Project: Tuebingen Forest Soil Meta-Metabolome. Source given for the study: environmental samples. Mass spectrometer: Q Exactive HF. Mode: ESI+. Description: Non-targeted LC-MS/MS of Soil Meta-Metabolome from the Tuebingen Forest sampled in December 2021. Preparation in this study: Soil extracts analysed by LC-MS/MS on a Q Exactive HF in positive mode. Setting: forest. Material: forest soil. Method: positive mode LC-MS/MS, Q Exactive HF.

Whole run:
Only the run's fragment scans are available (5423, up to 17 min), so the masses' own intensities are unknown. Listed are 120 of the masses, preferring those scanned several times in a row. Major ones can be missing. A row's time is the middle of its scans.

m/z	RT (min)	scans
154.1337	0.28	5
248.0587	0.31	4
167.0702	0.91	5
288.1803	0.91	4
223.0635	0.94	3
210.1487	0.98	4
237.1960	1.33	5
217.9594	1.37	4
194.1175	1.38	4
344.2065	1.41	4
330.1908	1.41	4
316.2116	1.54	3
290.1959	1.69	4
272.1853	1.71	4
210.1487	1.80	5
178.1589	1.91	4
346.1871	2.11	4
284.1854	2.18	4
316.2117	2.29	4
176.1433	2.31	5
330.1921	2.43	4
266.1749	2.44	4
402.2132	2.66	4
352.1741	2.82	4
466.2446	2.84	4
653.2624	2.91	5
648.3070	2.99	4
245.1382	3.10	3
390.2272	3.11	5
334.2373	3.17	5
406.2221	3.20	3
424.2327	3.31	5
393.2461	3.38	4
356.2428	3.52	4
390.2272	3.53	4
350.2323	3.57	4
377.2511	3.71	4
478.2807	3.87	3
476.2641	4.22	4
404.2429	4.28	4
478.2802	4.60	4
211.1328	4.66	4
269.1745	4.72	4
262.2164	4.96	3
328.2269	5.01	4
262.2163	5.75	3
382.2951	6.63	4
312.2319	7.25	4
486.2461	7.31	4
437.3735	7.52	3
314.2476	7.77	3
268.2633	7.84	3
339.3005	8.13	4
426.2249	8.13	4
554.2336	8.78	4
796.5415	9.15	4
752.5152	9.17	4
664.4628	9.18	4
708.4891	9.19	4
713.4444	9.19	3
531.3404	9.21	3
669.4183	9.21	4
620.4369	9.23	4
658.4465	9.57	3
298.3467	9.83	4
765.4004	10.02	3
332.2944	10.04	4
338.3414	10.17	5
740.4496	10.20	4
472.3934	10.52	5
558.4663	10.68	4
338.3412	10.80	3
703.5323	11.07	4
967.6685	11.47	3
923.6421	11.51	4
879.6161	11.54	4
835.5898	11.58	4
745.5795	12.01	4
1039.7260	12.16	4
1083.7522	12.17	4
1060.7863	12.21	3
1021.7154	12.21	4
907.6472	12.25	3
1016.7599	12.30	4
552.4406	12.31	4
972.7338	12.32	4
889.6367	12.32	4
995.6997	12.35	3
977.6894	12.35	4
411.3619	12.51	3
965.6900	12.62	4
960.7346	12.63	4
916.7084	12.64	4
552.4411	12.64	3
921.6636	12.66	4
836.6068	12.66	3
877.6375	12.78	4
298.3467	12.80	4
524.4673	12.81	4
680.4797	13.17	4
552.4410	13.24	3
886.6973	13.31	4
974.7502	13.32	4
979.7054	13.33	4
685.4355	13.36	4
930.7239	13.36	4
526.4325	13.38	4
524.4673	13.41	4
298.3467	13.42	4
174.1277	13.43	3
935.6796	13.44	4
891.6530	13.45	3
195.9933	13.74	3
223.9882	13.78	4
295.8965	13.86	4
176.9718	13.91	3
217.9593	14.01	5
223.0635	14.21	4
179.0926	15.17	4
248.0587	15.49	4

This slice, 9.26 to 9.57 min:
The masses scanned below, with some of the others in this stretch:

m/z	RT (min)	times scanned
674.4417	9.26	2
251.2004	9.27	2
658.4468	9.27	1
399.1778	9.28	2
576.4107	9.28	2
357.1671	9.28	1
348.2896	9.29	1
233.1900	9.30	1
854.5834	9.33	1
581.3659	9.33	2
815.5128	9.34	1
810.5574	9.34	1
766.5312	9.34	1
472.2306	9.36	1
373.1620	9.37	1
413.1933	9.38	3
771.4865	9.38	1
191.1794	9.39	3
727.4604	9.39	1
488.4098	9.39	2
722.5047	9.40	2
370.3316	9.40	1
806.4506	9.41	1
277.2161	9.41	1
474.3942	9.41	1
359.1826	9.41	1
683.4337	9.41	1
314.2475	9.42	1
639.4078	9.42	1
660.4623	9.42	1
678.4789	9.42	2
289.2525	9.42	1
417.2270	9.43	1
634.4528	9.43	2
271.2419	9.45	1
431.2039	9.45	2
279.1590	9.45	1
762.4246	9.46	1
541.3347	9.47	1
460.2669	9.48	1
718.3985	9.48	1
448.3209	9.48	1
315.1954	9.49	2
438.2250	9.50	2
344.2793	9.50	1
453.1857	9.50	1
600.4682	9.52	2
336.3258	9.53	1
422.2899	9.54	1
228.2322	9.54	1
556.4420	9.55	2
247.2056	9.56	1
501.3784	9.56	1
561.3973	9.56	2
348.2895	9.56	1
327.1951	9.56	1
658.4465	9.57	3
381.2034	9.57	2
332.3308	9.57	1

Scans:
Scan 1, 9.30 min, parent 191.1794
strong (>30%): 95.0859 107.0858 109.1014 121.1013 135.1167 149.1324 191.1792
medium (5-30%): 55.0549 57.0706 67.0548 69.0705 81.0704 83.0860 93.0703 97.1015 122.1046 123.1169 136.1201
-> Composition C14H23+; not identified further. (p = 1.00).
Assigned peaks: 55.0549 C4H7+ (loss of C10H16); 57.0706 C4H9+ (loss of C10H14); 67.0548 C5H7+ (loss of C9H16); 69.0705 C5H9+ (loss of C9H14); 81.0704 C6H9+ (loss of C8H14); 83.0860 C6H11+ (loss of C8H12); 93.0703 C7H9+ (loss of C7H14); 95.0859 C7H11+ (loss of C7H12); 97.1015 C7H13+ (loss of C7H10); 107.0858 C8H11+ (loss of C6H12); 109.1014 C8H13+ (loss of C6H10); 149.1324 C11H17+ (loss of C3H6); 191.1792 precursor

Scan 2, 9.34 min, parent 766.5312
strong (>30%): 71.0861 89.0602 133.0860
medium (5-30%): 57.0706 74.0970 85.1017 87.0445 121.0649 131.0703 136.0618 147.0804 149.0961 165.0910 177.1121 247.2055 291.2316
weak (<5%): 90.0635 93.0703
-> [M+NH4]+ of C39H72O13; a weak lead is CCCCCCCCCc1ccc(OCCOCCOCCOCCOCCOCCOCCOCCOCCOCCOCCOCCO)cc1 or something close to it. (p = 0.52).
Assigned peaks: 57.0706 C4H9+; 71.0861 C5H11+; 85.1017 C6H13+; 87.0445 C4H7O2+; 89.0602 C4H9O2+; 93.0703 C7H9+; 121.0649 C8H9O+; 131.0703 C6H11O3+; 147.0804 C10H11O+; 149.0961 C10H13O+; 165.0910 C10H13O2+; 177.1121 C8H17O4+; 247.2055 C17H27O+; 291.2316 C19H31O2+
Candidates for C39H72O13 [M+NH4]+, with the chance of each: CCCCCCCCCc1ccc(OCCOCCOCCOCCOCCOCCOCCOCCOCCOCCOCCOCCO)cc1, p=0.33; CCCCCCC(C)(C)c1ccc(OCCOCCOCCOCCOCCOCCOCCOCCOCCOCCOCCOCCO)cc1, p=0.04; something else, p=0.63

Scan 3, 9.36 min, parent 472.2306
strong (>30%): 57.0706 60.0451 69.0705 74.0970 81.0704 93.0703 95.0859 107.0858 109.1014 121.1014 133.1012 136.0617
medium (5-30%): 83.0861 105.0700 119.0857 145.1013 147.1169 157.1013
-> Best ion formula, uncertain: C24H35NNaO7+. This ion alone may not settle the call. (p = 0.86).
Assigned peaks: 57.0706 C4H9+; 60.0451 C2H6NO+; 69.0705 C5H9+; 74.0970 C4H12N+; 81.0704 C6H9+; 83.0861 C6H11+; 93.0703 C7H9+; 95.0859 C7H11+; 105.0700 C8H9+; 107.0858 C8H11+; 109.1014 C8H13+; 119.0857 C9H11+

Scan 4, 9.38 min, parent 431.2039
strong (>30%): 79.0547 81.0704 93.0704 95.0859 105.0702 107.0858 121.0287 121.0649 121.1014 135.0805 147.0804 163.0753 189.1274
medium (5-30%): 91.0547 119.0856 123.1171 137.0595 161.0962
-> Ion C22H32NaO7+, likely [M+Na]+ of C22H32O7; structure open. (p = 0.93).
Assigned peaks: 79.0547 C6H7+; 81.0704 C6H9+; 91.0547 C7H7+; 93.0704 C7H9+; 95.0859 C7H11+; 105.0702 C8H9+; 107.0858 C8H11+; 119.0856 C9H11+; 121.0287 C7H5O2+; 121.0649 C8H9O+; 135.0805 C9H11O+; 137.0595 C8H9O2+; 147.0804 C10H11O+; 161.0962 C11H13O+; 163.0753 C10H11O2+; 189.1274 C13H17O+

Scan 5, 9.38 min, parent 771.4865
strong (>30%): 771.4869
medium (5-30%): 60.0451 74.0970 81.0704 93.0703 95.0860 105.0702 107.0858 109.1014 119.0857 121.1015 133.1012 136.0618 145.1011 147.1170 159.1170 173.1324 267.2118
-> Elutes with scan 2, and the two masses fit one molecule, C39H72O13, as [M+NH4]+ there and [M+Na]+ here. That would make the ion C39H72NaO13+.
Assigned peaks: 81.0704 C6H9+; 93.0703 C7H9+; 95.0860 C7H11+; 105.0702 C8H9+; 107.0858 C8H11+; 109.1014 C8H13+; 119.0857 C9H11+; 267.2118 C20H27+; 771.4869 precursor

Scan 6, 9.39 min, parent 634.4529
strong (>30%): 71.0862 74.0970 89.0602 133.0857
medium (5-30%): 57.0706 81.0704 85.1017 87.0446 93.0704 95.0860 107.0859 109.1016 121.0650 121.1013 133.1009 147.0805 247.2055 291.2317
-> Composition C33H64NO10+; not identified further. (p = 1.00).
Assigned peaks: 57.0706 C4H9+; 71.0862 C5H11+; 81.0704 C6H9+; 85.1017 C6H13+; 87.0446 C4H7O2+; 89.0602 C4H9O2+; 93.0704 C7H9+; 95.0860 C7H11+; 107.0859 C8H11+; 109.1016 C8H13+; 121.0650 C8H9O+; 147.0805 C10H11O+; 247.2055 C17H27O+; 291.2317 C19H31O2+

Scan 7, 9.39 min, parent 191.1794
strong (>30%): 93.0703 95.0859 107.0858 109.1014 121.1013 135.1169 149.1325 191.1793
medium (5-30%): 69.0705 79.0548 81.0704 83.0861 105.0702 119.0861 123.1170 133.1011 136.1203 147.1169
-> Composition C14H23+; not identified further. (p = 1.00).
Assigned peaks: 69.0705 C5H9+ (loss of C9H14); 79.0548 C6H7+ (loss of C8H16); 81.0704 C6H9+ (loss of C8H14); 83.0861 C6H11+ (loss of C8H12); 93.0703 C7H9+ (loss of C7H14); 95.0859 C7H11+ (loss of C7H12); 105.0702 C8H9+ (loss of C6H14); 107.0858 C8H11+ (loss of C6H12); 109.1014 C8H13+ (loss of C6H10); 119.0861 C9H11+ (loss of C5H12); 149.1325 C11H17+ (loss of C3H6); 191.1793 precursor

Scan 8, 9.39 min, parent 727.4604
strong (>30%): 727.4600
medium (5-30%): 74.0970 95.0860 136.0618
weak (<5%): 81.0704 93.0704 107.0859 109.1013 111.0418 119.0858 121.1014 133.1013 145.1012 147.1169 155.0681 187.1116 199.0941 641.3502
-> Composition C37H68NaO12+; not identified further. (p = 0.96). Class: Phenol ethers. This ion alone may not settle the call.
Assigned peaks: 81.0704 C6H9+; 93.0704 C7H9+; 95.0860 C7H11+; 107.0859 C8H11+; 109.1013 C8H13+; 111.0418 C4H8NaO2+; 119.0858 C9H11+; 155.0681 C6H12NaO3+; 187.1116 C13H15O+; 199.0941 C8H16NaO4+; 641.3502 C31H54NaO12+ (loss of C6H14); 727.4600 precursor

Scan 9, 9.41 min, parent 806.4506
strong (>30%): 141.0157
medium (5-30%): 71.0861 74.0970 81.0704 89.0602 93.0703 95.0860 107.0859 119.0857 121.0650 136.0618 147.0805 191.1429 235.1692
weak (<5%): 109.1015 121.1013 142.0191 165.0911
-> Low-mass fragments fit 121.0650 C8H9O+, 119.0857 C9H11+, 107.0859 C8H11+, 95.0860 C7H11+, 93.0703 C7H9+, 89.0602 C4H9O2+, 81.0704 C6H9+, 74.0970 C4H12N+. No confident formula. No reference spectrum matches.

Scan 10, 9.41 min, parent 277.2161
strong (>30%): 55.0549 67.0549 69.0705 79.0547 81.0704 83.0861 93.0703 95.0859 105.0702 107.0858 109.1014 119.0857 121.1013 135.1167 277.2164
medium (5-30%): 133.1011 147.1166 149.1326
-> Composition C18H29O2+; not identified further. (p = 1.00). Class: Fatty Acyls.
Assigned peaks: 55.0549 C4H7+; 67.0549 C5H7+; 69.0705 C5H9+; 79.0547 C6H7+ (loss of C12H22O2); 81.0704 C6H9+ (loss of C12H20O2); 83.0861 C6H11+ (loss of C12H18O2); 93.0703 C7H9+ (loss of C11H20O2); 95.0859 C7H11+ (loss of C11H18O2); 105.0702 C8H9+ (loss of C10H20O2); 107.0858 C8H11+ (loss of C10H18O2); 109.1014 C8H13+ (loss of C10H16O2); 119.0857 C9H11+ (loss of C9H18O2); 149.1326 C11H17+ (loss of C7H12O2); 277.2164 precursor

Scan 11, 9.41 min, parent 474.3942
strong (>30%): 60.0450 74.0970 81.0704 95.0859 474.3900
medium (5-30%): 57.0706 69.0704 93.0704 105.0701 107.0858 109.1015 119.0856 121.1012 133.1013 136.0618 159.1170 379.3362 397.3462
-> Low-mass fragments fit 119.0856 C9H11+, 109.1015 C8H13+, 107.0858 C8H11+, 105.0701 C8H9+, 95.0859 C7H11+, 93.0704 C7H9+, 81.0704 C6H9+, 74.0970 C4H12N+. No confident formula. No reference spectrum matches.

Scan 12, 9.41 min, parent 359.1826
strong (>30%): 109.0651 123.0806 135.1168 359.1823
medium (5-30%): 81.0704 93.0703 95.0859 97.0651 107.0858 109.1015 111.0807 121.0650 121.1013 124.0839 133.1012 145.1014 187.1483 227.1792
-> Composition C19H28NaO5+; not identified further. This ion alone may not settle the call. (p = 0.93).
Assigned peaks: 81.0704 C6H9+; 93.0703 C7H9+; 95.0859 C7H11+; 97.0651 C6H9O+; 107.0858 C8H11+; 109.0651 C7H9O+; 109.1015 C8H13+; 111.0807 C7H11O+; 121.0650 C8H9O+; 123.0806 C8H11O+; 187.1483 C14H19+ (loss of C5H9NaO5); 227.1792 C17H23+ (loss of C2H5NaO5); 359.1823 precursor

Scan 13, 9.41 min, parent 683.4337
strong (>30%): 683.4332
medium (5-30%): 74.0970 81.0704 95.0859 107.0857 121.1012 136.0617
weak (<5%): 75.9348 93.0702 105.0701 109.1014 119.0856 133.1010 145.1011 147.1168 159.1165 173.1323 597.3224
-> Composition C35H64NaO11+; not identified further. This ion alone may not settle the call. (p = 0.95).
Assigned peaks: 81.0704 C6H9+; 93.0702 C7H9+; 95.0859 C7H11+; 105.0701 C8H9+; 107.0857 C8H11+; 109.1014 C8H13+; 119.0856 C9H11+; 683.4332 precursor

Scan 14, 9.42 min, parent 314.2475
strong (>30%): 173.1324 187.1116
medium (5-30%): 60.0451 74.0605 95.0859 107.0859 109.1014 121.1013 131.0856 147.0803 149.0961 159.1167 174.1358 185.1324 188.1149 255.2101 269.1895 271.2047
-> Composition C21H32NO+; not identified further. (p = 0.99).
Assigned peaks: 60.0451 C2H6NO+; 74.0605 C3H8NO+; 95.0859 C7H11+; 107.0859 C8H11+; 109.1014 C8H13+; 147.0803 C10H11O+ (loss of C11H21N); 149.0961 C10H13O+ (loss of C11H19N); 185.1324 C14H17+ (loss of C7H15NO); 187.1116 C13H15O+ (loss of C8H17N); 255.2101 C19H27+ (loss of C2H5NO); 269.1895 C19H25O+ (loss of C2H7N)

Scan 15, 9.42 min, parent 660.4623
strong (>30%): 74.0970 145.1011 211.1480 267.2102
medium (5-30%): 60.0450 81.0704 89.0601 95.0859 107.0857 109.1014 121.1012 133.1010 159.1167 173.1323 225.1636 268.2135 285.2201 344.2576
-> Low-mass fragments fit 109.1014 C8H13+, 107.0857 C8H11+, 95.0859 C7H11+, 89.0601 C4H9O2+, 81.0704 C6H9+, 74.0970 C4H12N+. Often a marker: 89.0601 (polyethylene glycol unit); isomers are possible. No confident formula. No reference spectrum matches.

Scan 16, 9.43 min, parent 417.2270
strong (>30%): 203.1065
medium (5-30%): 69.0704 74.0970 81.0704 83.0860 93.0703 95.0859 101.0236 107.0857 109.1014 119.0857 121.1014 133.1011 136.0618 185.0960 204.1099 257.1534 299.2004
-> Ion C24H33O6+, likely [M+H]+ of C24H32O6; structure open. (p = 0.96).
Assigned peaks: 69.0704 C5H9+; 81.0704 C6H9+; 83.0860 C6H11+; 93.0703 C7H9+; 95.0859 C7H11+; 101.0236 C4H5O3+; 107.0857 C8H11+; 109.1014 C8H13+; 119.0857 C9H11+; 185.0960 C13H13O+; 203.1065 C13H15O2+; 257.1534 C17H21O2+ (loss of C7H12O4); 299.2004 C20H27O2+ (loss of C4H6O4)

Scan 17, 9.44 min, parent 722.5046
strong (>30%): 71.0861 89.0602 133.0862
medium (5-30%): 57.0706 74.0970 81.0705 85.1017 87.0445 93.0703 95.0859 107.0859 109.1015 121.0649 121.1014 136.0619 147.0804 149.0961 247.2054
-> Composition C37H72NO12+; not identified further. (p = 0.92). Class: Phenol ethers. A better scan would help confirm this.
Assigned peaks: 57.0706 C4H9+; 71.0861 C5H11+; 81.0705 C6H9+; 85.1017 C6H13+; 87.0445 C4H7O2+; 89.0602 C4H9O2+; 93.0703 C7H9+; 95.0859 C7H11+; 107.0859 C8H11+; 109.1015 C8H13+; 121.0649 C8H9O+; 147.0804 C10H11O+; 149.0961 C10H13O+; 247.2054 C17H27O+

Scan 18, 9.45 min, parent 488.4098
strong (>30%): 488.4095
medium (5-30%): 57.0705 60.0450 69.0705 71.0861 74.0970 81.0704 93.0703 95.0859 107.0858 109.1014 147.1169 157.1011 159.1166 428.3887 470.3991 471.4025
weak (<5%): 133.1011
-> Composition C31H54NO3+; not identified further. (p = 1.00).
Assigned peaks: 57.0705 C4H9+; 69.0705 C5H9+; 71.0861 C5H11+; 81.0704 C6H9+; 93.0703 C7H9+; 95.0859 C7H11+; 107.0858 C8H11+; 109.1014 C8H13+; 428.3887 C29H50NO+ (loss of C2H4O2); 470.3991 C31H52NO2+ (loss of H2O); 488.4095 precursor

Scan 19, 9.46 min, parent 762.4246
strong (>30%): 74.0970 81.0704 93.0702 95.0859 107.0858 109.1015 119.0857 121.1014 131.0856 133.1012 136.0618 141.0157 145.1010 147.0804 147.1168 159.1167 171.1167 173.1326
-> Low-mass fragments fit 147.0804 C10H11O+, 119.0857 C9H11+, 109.1015 C8H13+, 107.0858 C8H11+, 95.0859 C7H11+, 93.0702 C7H9+, 81.0704 C6H9+, 74.0970 C4H12N+. No confident formula. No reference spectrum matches.

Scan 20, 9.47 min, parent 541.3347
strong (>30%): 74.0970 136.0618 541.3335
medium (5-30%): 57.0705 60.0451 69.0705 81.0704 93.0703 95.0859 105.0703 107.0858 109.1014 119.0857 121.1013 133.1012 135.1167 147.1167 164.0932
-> Low-mass fragments fit 164.0932 C7H10N5+, 119.0857 C9H11+, 109.1014 C8H13+, 107.0858 C8H11+, 105.0703 C8H9+, 95.0859 C7H11+, 93.0703 C7H9+, 81.0704 C6H9+. No confident formula. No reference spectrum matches.

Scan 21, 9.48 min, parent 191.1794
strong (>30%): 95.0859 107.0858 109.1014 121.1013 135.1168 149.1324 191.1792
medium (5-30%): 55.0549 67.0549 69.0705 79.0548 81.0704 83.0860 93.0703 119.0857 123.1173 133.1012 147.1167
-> Composition C14H23+; not identified further. May be an in-source fragment. (p = 1.00).
Assigned peaks: 55.0549 C4H7+ (loss of C10H16); 67.0549 C5H7+ (loss of C9H16); 69.0705 C5H9+ (loss of C9H14); 79.0548 C6H7+ (loss of C8H16); 81.0704 C6H9+ (loss of C8H14); 83.0860 C6H11+ (loss of C8H12); 93.0703 C7H9+ (loss of C7H14); 95.0859 C7H11+ (loss of C7H12); 107.0858 C8H11+ (loss of C6H12); 109.1014 C8H13+ (loss of C6H10); 119.0857 C9H11+ (loss of C5H12); 149.1324 C11H17+ (loss of C3H6); 191.1792 precursor

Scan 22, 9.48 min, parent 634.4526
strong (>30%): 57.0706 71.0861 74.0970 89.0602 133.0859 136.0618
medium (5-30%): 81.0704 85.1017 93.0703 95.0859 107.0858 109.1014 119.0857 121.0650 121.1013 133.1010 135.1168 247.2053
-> Best ion formula, uncertain: C33H64NO10+. (p = 0.87).
Assigned peaks: 57.0706 C4H9+; 71.0861 C5H11+; 81.0704 C6H9+; 85.1017 C6H13+; 89.0602 C4H9O2+; 93.0703 C7H9+; 95.0859 C7H11+; 107.0858 C8H11+; 109.1014 C8H13+; 119.0857 C9H11+; 121.0650 C8H9O+; 247.2053 C17H27O+

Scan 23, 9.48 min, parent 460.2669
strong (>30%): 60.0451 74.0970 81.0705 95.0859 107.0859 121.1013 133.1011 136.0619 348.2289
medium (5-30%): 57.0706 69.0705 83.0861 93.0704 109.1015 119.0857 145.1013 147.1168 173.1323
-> Low-mass fragments fit 119.0857 C9H11+, 109.1015 C8H13+, 107.0859 C8H11+, 95.0859 C7H11+, 93.0704 C7H9+, 83.0861 C6H11+. No confident formula. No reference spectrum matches.

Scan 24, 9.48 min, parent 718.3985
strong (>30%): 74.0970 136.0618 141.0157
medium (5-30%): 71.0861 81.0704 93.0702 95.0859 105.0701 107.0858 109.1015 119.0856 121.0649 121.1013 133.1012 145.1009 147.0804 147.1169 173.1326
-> Low-mass fragments fit 121.0649 C8H9O+, 119.0856 C9H11+, 109.1015 C8H13+, 107.0858 C8H11+, 105.0701 C8H9+, 95.0859 C7H11+, 93.0702 C7H9+, 81.0704 C6H9+, 74.0970 C4H12N+. No confident formula. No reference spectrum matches.

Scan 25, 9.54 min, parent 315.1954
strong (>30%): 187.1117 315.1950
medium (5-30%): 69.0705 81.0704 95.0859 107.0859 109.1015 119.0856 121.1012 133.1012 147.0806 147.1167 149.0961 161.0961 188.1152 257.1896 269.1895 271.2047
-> Composition C20H27O3+; not identified further. (p = 1.00). Class: Prenol lipids.
Assigned peaks: 69.0705 C5H9+; 81.0704 C6H9+; 95.0859 C7H11+; 107.0859 C8H11+; 109.1015 C8H13+; 119.0856 C9H11+ (loss of C11H16O3); 147.0806 C10H11O+ (loss of C10H16O2); 149.0961 C10H13O+ (loss of C10H14O2); 161.0961 C11H13O+ (loss of C9H14O2); 187.1117 C13H15O+ (loss of C7H12O2); 257.1896 C18H25O+ (loss of C2H2O2); 269.1895 C19H25O+ (loss of CH2O2); 315.1950 precursor

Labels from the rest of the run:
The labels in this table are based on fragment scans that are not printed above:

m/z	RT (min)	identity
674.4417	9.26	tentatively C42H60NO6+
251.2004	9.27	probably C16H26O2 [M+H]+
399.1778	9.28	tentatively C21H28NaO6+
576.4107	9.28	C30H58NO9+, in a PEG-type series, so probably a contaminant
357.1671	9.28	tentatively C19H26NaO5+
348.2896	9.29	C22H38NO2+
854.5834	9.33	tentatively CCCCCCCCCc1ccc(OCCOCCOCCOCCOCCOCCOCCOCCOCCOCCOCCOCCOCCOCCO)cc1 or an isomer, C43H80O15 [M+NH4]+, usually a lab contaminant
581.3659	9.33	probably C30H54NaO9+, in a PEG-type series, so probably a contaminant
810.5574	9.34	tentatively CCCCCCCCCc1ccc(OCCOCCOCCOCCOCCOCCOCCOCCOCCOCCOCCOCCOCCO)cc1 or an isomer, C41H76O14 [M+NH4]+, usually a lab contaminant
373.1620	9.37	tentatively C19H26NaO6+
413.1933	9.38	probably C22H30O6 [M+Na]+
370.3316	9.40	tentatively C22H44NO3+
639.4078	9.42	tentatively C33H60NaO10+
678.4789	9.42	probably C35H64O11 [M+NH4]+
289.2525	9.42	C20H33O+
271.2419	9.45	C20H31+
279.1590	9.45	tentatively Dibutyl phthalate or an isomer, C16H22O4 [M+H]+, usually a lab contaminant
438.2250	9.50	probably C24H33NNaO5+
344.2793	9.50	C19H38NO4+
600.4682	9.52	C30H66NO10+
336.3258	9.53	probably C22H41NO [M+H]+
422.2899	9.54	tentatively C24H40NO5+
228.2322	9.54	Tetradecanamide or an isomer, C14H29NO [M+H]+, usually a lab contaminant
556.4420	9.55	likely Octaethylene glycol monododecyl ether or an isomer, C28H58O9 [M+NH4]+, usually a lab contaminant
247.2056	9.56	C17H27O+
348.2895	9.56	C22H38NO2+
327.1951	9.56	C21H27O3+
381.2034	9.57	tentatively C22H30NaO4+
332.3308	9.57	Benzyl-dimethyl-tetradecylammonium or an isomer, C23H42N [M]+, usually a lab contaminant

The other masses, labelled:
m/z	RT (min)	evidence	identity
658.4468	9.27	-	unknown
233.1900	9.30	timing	probably [M+H-H2O]+ of the molecule that gives 251.2004 (C16H26O2)
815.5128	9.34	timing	probably [M+Na]+ of the molecule that gives 810.5574 (C41H76O14), usually a lab contaminant
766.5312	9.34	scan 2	tentatively CCCCCCCCCc1ccc(OCCOCCOCCOCCOCCOCCOCCOCCOCCOCCOCCOCCO)cc1 or an isomer, C39H72O13 [M+NH4]+, usually a lab contaminant
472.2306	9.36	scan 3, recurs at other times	tentatively C24H35NNaO7+ (perhaps background, or a peak's tail)
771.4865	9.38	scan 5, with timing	probably [M+Na]+ of the molecule that gives 766.5312 (C39H72O13), usually a lab contaminant
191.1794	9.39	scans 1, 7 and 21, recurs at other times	C14H23+ (perhaps background, or a peak's tail)
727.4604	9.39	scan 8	probably C37H68NaO12+
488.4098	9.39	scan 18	C31H54NO3+
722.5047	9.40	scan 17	probably C37H72NO12+
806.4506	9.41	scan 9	unknown
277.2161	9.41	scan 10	C18H29O2+
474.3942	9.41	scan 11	unknown
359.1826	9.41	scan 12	probably C19H28NaO5+
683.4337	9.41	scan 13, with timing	probably [M+Na]+ of the molecule that gives 678.4789 (C35H64O11)
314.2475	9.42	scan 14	C21H32NO+
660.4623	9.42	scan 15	unknown
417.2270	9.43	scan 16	probably C24H32O6 [M+H]+
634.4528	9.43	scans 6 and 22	C33H64NO10+
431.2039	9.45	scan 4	probably C22H32O7 [M+Na]+
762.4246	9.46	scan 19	unknown
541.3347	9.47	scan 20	unknown
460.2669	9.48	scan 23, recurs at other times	unknown (perhaps background, or a peak's tail)
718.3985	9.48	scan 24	unknown
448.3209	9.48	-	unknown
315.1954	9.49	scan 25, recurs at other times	C20H27O3+ (perhaps background, or a peak's tail)
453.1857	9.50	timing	probably [M+2Na-H]+ of the molecule that gives 431.2039 (C22H32O7)
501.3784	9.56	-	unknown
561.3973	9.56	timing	probably [M+Na]+ of the molecule that gives 556.4420 (likely Octaethylene glycol monododecyl ether or an isomer), usually a lab contaminant
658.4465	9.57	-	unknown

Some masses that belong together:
- At 9.27 min, 2 masses probably come from one molecule, C16H26O2: 251.2004 [M+H]+ and 233.1900 [M+H-H2O]+.
- At 9.34 min, 2 masses probably come from one molecule, tentatively CCCCCCCCCc1ccc(OCCOCCOCCOCCOCCOCCOCCOCCOCCOCCOCCOCCOCCO)cc1 or an isomer (C41H76O14), usually a lab contaminant: 810.5574 [M+NH4]+ and 815.5128 [M+Na]+.
- At 9.34 min, 2 masses probably come from one molecule, tentatively CCCCCCCCCc1ccc(OCCOCCOCCOCCOCCOCCOCCOCCOCCOCCOCCOCCO)cc1 or an isomer (C39H72O13), usually a lab contaminant: 766.5312 [M+NH4]+ and 771.4865 [M+Na]+.
- At 9.42 min, 2 masses probably come from one molecule, C35H64O11: 678.4789 [M+NH4]+ and 683.4337 [M+Na]+.
- At 9.45 min, 2 masses probably come from one molecule, C22H32O7: 431.2039 [M+Na]+ and 453.1857 [M+2Na-H]+.
- At 9.55 min, 2 masses probably come from one molecule, likely Octaethylene glycol monododecyl ether or an isomer (C28H58O9), usually a lab contaminant: 556.4420 [M+NH4]+ and 561.3973 [M+Na]+.